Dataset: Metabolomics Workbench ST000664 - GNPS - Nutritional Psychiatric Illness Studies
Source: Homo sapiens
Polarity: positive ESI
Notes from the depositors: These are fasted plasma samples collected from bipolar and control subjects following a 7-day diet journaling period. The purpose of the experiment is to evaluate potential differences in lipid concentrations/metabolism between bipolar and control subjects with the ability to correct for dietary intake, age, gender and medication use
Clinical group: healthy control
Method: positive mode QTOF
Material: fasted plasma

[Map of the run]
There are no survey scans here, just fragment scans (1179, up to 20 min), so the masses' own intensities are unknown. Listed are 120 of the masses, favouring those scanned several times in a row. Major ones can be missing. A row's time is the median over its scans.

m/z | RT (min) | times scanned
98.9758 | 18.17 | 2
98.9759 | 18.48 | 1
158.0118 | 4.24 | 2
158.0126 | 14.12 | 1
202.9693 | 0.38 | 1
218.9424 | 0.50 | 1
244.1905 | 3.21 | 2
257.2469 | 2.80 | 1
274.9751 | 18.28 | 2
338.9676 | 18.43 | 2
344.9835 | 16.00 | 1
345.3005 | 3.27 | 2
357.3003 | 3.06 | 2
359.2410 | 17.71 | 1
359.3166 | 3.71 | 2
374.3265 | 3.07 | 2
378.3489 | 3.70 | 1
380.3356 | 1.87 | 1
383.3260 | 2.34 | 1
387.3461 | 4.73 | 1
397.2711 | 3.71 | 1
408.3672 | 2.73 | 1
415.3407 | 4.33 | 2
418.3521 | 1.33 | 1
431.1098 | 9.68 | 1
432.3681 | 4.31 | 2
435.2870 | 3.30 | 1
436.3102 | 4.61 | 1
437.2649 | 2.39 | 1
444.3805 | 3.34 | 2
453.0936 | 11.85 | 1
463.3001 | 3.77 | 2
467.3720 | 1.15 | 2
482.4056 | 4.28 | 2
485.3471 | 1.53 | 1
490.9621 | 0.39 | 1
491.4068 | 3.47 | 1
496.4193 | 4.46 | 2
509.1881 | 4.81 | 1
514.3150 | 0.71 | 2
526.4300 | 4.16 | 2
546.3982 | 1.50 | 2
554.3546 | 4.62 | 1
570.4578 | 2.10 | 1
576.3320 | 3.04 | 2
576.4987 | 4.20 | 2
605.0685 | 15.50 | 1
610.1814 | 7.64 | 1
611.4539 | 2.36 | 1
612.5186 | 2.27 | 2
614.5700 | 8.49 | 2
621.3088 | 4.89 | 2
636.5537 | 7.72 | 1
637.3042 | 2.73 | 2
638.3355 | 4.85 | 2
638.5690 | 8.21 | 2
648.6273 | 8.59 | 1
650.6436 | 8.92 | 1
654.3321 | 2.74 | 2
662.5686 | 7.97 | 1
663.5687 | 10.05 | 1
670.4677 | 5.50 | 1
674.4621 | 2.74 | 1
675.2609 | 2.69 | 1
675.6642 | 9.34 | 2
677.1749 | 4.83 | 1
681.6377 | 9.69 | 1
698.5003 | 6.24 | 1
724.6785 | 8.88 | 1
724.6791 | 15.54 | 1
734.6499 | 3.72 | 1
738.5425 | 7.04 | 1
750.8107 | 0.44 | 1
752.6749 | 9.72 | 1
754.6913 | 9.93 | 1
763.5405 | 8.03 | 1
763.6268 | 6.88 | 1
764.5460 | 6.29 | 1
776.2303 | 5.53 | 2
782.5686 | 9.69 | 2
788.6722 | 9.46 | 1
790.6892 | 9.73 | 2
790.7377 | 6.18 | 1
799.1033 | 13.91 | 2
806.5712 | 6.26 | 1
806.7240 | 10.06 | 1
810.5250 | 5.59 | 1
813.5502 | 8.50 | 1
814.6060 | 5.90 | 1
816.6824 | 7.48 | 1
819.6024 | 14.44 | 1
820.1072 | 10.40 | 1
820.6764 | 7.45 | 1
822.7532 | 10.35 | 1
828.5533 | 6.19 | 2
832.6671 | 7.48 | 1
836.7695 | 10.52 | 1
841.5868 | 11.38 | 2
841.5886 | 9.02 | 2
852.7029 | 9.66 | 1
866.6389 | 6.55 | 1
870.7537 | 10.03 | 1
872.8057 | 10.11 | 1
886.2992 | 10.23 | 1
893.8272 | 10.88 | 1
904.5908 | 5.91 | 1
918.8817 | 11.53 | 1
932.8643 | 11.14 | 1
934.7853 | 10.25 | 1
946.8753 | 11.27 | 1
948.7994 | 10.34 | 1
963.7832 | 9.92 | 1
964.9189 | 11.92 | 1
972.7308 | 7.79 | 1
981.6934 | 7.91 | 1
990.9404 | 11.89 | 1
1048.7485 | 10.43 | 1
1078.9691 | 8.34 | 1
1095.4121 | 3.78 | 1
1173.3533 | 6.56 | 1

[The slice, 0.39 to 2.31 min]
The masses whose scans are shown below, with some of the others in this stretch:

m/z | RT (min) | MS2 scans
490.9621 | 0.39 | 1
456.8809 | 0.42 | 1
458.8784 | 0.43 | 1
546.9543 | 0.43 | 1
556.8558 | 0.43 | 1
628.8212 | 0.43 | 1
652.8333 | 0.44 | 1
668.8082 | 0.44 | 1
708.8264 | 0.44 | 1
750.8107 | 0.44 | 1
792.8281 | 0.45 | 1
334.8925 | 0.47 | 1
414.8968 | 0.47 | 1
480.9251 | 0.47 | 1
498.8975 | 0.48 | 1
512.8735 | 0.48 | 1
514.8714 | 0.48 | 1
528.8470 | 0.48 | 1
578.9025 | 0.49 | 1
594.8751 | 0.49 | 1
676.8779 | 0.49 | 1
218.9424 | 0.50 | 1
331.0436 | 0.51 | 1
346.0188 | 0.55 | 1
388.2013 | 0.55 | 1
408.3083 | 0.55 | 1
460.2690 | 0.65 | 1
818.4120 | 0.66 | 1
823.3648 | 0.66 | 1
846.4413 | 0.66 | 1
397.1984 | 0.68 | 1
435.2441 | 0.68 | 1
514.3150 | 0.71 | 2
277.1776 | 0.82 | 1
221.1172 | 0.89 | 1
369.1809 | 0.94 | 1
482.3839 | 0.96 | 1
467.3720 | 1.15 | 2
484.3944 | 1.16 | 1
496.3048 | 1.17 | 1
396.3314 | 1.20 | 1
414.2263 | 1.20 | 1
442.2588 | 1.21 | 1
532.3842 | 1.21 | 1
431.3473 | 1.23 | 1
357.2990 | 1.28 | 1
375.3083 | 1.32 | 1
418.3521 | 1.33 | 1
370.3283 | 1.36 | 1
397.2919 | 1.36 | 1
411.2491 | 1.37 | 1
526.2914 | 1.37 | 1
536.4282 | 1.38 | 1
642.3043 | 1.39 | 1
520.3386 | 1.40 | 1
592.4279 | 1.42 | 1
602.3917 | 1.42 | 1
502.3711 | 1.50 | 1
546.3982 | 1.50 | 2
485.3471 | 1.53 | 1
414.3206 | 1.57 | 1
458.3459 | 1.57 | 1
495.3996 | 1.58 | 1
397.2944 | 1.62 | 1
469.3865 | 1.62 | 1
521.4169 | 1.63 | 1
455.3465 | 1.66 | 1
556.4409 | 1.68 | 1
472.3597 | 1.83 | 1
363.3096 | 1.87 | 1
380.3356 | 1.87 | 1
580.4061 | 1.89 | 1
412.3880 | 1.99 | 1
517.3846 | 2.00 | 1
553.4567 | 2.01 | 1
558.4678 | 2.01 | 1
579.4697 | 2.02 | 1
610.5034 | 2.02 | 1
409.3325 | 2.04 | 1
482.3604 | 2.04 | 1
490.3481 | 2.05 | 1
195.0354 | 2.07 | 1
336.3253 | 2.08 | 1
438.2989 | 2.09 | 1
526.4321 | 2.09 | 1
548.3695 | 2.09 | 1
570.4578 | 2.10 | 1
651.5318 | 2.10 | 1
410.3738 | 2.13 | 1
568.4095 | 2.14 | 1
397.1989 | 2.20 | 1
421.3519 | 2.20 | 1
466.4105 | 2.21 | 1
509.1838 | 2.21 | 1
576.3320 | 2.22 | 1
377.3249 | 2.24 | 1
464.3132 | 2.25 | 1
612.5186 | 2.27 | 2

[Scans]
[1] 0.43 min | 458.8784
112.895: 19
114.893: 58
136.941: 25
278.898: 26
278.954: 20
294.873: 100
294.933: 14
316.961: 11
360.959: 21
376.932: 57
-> Likely inorganic or metal-containing ion.

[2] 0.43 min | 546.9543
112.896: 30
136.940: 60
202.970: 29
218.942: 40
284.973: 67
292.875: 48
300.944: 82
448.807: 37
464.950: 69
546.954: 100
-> Likely inorganic or metal-containing ion.

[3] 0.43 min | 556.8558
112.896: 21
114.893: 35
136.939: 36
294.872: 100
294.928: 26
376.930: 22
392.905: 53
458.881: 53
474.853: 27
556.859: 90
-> Likely inorganic or metal-containing ion.

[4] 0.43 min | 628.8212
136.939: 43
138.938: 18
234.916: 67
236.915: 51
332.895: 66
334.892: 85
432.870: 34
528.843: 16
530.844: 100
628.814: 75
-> Likely inorganic or metal-containing ion.

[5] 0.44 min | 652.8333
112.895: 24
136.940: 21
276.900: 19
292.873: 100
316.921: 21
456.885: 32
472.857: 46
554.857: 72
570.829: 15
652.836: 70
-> Likely inorganic or metal-containing ion.

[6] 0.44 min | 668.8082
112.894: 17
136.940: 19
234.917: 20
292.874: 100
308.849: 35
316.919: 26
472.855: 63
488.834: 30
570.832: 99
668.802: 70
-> Likely inorganic or metal-containing ion.

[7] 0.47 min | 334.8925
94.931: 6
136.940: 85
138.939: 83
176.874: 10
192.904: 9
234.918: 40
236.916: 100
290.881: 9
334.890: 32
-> Likely inorganic or metal-containing ion.

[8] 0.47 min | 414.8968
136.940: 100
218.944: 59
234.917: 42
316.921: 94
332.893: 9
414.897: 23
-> Likely inorganic or metal-containing ion.

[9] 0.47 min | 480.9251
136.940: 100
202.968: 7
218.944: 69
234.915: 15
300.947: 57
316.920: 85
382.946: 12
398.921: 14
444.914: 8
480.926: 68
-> Likely inorganic or metal-containing ion.

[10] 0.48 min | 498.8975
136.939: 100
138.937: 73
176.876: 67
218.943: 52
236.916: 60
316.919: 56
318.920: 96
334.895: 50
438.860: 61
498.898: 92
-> Likely salt cluster ion.

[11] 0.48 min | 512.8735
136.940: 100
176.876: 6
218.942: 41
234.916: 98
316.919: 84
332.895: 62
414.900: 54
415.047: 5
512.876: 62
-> Likely inorganic or metal-containing ion.

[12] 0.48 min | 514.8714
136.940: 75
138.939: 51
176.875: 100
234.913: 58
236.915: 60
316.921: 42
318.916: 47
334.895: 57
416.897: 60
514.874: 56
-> Likely inorganic or metal-containing ion.

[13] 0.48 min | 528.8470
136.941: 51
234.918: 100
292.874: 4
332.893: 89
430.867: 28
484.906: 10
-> Likely inorganic or metal-containing ion.

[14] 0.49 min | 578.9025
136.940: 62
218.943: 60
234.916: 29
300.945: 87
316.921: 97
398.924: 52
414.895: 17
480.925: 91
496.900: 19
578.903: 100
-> Likely inorganic or metal-containing ion.

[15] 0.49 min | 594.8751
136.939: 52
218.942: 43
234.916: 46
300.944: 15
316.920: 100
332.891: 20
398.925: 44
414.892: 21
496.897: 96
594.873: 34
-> Likely inorganic or metal-containing ion.

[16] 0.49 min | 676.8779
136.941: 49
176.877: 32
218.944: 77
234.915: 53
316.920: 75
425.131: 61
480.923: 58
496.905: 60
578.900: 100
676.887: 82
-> Likely inorganic or metal-containing ion. This scan alone may not settle the call.

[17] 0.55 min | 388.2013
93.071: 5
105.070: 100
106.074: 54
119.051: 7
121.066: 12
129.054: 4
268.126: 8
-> By mass alone: 121.066 C8H9O+, 105.070 C8H9+. No formula scored well. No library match.

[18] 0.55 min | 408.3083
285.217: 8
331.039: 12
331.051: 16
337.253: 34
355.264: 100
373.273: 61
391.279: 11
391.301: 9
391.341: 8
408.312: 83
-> Mass differences fit H2O + NH3 to 373.273. Candidate ion formulas, none certain: C24H42NO4+, score 0.49. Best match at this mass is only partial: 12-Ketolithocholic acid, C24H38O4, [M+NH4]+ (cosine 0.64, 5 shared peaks).

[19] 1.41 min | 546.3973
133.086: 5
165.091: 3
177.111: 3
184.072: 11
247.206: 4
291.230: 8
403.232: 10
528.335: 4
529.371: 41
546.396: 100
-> Mass differences fit NH3 to 529.371. Candidate ion formulas, none certain: C29H56NO8+, score 0.64. If right, neutral C29H52O8, [M+NH4]+. If C29H56NO8+: fragment formulas: 529.371 C29H53O8+, 403.232 C20H35O8+, 291.230 C19H31O2+, 247.206 C17H27O+, 165.091 C10H13O2+. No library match.

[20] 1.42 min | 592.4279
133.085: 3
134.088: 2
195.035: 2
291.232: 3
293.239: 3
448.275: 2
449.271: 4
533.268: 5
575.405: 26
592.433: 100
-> Mass differences fit NH3 to 575.405. No formula scored well. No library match.

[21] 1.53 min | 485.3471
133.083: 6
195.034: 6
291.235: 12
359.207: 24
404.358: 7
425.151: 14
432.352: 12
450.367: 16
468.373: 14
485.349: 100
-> Tentative composition C27H49O7+. Another ion of the same compound would help confirm this.

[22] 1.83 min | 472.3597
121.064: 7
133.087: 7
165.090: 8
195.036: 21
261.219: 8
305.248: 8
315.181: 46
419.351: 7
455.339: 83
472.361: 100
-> Likely formula C26H46O6 ([M+NH4]+, ion C26H50NO6+). This scan alone may not settle the call.
Peaks:
  m/z 472.361 C26H50NO6+ (precursor)
  m/z 455.339 C26H47O6+ (NH3 lost)
  m/z 315.181 C16H27O6+
  m/z 165.090 C10H13O2+
  m/z 121.064 C8H9O+

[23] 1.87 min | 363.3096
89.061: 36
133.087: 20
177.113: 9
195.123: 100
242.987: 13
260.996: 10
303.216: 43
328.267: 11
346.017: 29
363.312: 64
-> The ion is C20H43O5+. This scan alone may not settle the call.

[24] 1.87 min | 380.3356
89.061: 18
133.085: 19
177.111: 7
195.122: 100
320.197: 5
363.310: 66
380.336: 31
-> Likely 3,6,9,12-Tetraoxatetracosan-1-ol, CCCCCCCCCCCCOCCOCCOCCOCCO or a close isomer (C20H42O5, [M+NH4]+). Likely class: Organooxygen compounds.
Peaks:
  m/z 380.336 C20H46NO5+ (precursor)
  m/z 363.310 C20H43O5+ (NH3 lost)
  m/z 195.122 C8H19O5+

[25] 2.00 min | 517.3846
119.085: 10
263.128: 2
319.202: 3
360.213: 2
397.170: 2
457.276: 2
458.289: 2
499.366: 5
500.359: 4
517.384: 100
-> Tentative composition C30H54NaO5+. Another ion of the same compound would help confirm this.

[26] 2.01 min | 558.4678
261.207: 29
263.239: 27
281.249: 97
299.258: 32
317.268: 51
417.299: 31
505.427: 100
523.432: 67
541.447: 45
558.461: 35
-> Tentative composition C32H64NO6+.
Peaks:
  m/z 541.447 C32H61O6+ (NH3 lost)
  m/z 505.427 C32H57O4+ (2 H2O + NH3 lost)
  m/z 317.268 C18H37O4+
  m/z 299.258 C18H35O3+
  m/z 281.249 C18H33O2+
  m/z 261.207 C14H29O4+

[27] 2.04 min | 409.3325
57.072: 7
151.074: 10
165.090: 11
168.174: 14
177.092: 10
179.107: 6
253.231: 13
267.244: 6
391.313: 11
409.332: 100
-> Tentative composition C25H45O4+. This scan alone may not settle the call.

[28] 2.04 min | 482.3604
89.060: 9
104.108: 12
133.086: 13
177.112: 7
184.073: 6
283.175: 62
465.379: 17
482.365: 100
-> Tentative composition C24H53NO6P+.

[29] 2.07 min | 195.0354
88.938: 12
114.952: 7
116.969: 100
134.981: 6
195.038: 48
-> Likely inorganic or metal-containing ion.

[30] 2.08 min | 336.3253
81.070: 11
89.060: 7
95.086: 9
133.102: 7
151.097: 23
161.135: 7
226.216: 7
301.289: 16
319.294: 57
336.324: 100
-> Tentative composition C22H42NO+.

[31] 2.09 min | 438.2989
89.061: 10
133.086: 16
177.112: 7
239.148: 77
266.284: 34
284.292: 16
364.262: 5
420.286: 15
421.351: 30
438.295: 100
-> Tentative composition C21H45NO6P+.

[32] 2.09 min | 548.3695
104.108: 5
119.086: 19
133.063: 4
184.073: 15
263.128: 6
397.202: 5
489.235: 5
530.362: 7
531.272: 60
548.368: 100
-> The ion is C28H55NO7P+.

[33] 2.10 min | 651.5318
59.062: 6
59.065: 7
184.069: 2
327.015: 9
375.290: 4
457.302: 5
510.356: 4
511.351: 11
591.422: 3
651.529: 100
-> Tentative composition C38H71N2O6+. Another ion of the same compound would help confirm this.

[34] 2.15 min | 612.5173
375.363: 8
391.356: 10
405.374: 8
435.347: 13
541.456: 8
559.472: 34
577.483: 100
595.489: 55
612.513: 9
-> Tentative composition C36H70NO6+. Another ion of the same compound would help confirm this.
Peaks:
  m/z 612.513 C36H70NO6+ (precursor)
  m/z 577.483 C36H65O5+ (H2O + NH3 lost)
  m/z 559.472 C36H63O4+ (2 H2O + NH3 lost)
  m/z 405.374 C27H49O2+
  m/z 391.356 C26H47O2+
  m/z 375.363 C26H47O+

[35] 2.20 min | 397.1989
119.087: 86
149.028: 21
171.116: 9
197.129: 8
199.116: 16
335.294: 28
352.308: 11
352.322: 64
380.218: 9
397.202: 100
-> Tentative composition C24H29O5+. This scan alone may not settle the call.

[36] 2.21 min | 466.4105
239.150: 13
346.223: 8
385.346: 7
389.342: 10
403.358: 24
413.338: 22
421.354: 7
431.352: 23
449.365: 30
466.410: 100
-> Mass differences fit C2H7N to 421.354. No formula scored well. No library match.

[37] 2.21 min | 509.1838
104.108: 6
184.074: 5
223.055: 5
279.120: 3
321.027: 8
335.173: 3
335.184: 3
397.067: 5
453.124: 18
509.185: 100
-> Mass differences fit C4H8 to 453.124. By mass alone: 104.108 C5H14NO+. No formula scored well. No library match.

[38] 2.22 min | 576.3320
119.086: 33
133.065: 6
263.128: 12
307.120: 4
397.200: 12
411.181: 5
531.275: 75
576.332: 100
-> Mass differences fit C2H7N to 531.275. By mass alone: 119.086 C9H11+. Candidate ion formulas, none certain: C35H46NO6+, score 0.19. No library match.

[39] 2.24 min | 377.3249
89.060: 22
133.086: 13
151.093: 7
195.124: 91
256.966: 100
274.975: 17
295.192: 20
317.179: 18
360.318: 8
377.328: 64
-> Tentative composition C21H45O5+.

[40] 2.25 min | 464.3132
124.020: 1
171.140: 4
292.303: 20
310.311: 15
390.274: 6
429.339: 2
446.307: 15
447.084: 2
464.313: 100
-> The ion is C23H47NO6P+. This scan alone may not settle the call.

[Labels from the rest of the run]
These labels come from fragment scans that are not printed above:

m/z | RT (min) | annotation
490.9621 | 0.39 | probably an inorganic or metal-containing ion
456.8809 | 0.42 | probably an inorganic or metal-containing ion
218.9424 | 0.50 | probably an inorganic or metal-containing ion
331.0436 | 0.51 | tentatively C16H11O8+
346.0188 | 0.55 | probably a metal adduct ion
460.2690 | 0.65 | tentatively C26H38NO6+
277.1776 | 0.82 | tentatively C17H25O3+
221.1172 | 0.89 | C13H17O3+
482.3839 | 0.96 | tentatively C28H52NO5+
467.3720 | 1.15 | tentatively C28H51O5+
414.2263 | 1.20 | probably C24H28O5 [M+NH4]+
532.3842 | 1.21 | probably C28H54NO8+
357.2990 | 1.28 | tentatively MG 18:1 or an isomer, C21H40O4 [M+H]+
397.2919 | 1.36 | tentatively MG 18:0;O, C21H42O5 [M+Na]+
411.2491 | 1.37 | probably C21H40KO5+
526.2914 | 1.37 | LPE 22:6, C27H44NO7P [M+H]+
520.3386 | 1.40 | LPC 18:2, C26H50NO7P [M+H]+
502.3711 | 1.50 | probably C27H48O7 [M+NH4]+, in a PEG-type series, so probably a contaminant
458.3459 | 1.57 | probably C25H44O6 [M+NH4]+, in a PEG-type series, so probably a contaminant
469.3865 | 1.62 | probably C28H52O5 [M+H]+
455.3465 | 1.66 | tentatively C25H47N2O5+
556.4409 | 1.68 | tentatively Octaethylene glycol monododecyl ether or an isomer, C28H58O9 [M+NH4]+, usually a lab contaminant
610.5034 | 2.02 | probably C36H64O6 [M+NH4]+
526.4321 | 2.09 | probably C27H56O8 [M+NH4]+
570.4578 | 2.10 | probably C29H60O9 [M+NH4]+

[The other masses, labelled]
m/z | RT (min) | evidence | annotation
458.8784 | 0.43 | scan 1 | probably an inorganic or metal-containing ion
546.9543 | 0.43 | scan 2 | probably an inorganic or metal-containing ion
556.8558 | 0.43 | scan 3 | probably an inorganic or metal-containing ion
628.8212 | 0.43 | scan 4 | probably an inorganic or metal-containing ion
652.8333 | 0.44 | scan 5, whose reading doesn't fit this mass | not assigned
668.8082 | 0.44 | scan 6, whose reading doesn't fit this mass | not assigned
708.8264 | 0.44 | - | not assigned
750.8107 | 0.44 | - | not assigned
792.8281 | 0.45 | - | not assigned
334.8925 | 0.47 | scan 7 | probably an inorganic or metal-containing ion
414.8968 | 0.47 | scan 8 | probably an inorganic or metal-containing ion
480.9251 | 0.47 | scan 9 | probably an inorganic or metal-containing ion
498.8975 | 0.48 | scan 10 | probably a salt cluster ion
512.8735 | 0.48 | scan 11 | probably an inorganic or metal-containing ion
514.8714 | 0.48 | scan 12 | probably an inorganic or metal-containing ion
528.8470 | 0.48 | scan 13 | probably an inorganic or metal-containing ion
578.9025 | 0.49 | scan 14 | probably an inorganic or metal-containing ion
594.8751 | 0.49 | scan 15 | probably an inorganic or metal-containing ion
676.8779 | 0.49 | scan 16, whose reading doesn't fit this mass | not assigned
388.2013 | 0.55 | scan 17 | not assigned
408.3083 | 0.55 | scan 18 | not assigned
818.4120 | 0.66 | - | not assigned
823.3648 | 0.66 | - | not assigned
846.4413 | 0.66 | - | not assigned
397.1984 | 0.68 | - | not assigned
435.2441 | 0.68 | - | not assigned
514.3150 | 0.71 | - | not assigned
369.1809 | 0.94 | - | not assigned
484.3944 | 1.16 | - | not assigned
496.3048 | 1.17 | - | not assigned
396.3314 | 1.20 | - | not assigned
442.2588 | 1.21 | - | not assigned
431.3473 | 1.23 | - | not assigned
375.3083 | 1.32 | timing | probably [M+H]+ of the molecule that gives 397.2919 (tentatively MG 18:0;O)
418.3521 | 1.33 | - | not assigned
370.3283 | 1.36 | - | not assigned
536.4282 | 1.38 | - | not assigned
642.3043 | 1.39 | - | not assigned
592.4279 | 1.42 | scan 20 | not assigned
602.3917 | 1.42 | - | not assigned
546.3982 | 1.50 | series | likely a PEG-type polymer or detergent, in a series 44.026 Da apart in neutral mass
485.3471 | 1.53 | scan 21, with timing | probably [M+H]+ of the molecule that gives 502.3711 (C27H48O7), in a PEG-type series, so probably a contaminant
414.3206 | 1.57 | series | likely a PEG-type polymer or detergent, in a series 44.026 Da apart in neutral mass
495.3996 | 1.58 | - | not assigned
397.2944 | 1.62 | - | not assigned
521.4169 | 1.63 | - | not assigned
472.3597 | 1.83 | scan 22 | probably C26H46O6 [M+NH4]+
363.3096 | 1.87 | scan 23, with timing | probably [M+H]+ of the molecule that gives 380.3356 (likely 3,6,9,12-Tetraoxatetracosan-1-ol or an isomer), usually a lab contaminant
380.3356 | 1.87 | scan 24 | likely 3,6,9,12-Tetraoxatetracosan-1-ol or an isomer, C20H42O5 [M+NH4]+, usually a lab contaminant
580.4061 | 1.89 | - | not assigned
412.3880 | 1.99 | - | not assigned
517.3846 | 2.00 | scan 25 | tentatively C30H54NaO5+
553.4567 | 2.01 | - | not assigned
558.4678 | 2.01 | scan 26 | tentatively C32H64NO6+
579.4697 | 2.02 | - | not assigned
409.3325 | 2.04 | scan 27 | tentatively C25H45O4+
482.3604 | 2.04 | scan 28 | tentatively C24H53NO6P+
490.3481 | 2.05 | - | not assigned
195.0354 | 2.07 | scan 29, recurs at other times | probably an inorganic or metal-containing ion (perhaps background, or a peak's tail)
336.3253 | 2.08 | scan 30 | tentatively C22H42NO+
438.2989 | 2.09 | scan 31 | tentatively C21H45NO6P+
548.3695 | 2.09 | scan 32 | probably C28H55NO7P+
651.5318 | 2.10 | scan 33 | tentatively C38H71N2O6+
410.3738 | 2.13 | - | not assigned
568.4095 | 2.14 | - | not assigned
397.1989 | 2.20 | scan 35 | tentatively C24H29O5+
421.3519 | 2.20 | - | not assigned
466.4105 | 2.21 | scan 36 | not assigned
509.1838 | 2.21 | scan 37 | not assigned
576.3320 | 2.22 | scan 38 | not assigned
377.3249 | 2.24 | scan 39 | tentatively C21H45O5+
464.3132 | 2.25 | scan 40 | probably C23H47NO6P+
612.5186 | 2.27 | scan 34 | tentatively C36H70NO6+

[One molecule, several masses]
- At 1.36 min, 2 masses probably come from one molecule, tentatively MG 18:0;O (C21H42O5): 397.2919 [M+Na]+ and 375.3083 [M+H]+.
- At 1.50 min, 2 masses probably come from one molecule, C27H48O7, in a PEG-type series, so probably a contaminant: 502.3711 [M+NH4]+ and 485.3471 [M+H]+.
- At 1.87 min, 2 masses probably come from one molecule, likely 3,6,9,12-Tetraoxatetracosan-1-ol or an isomer (C20H42O5), usually a lab contaminant: 380.3356 [M+NH4]+ and 363.3096 [M+H]+.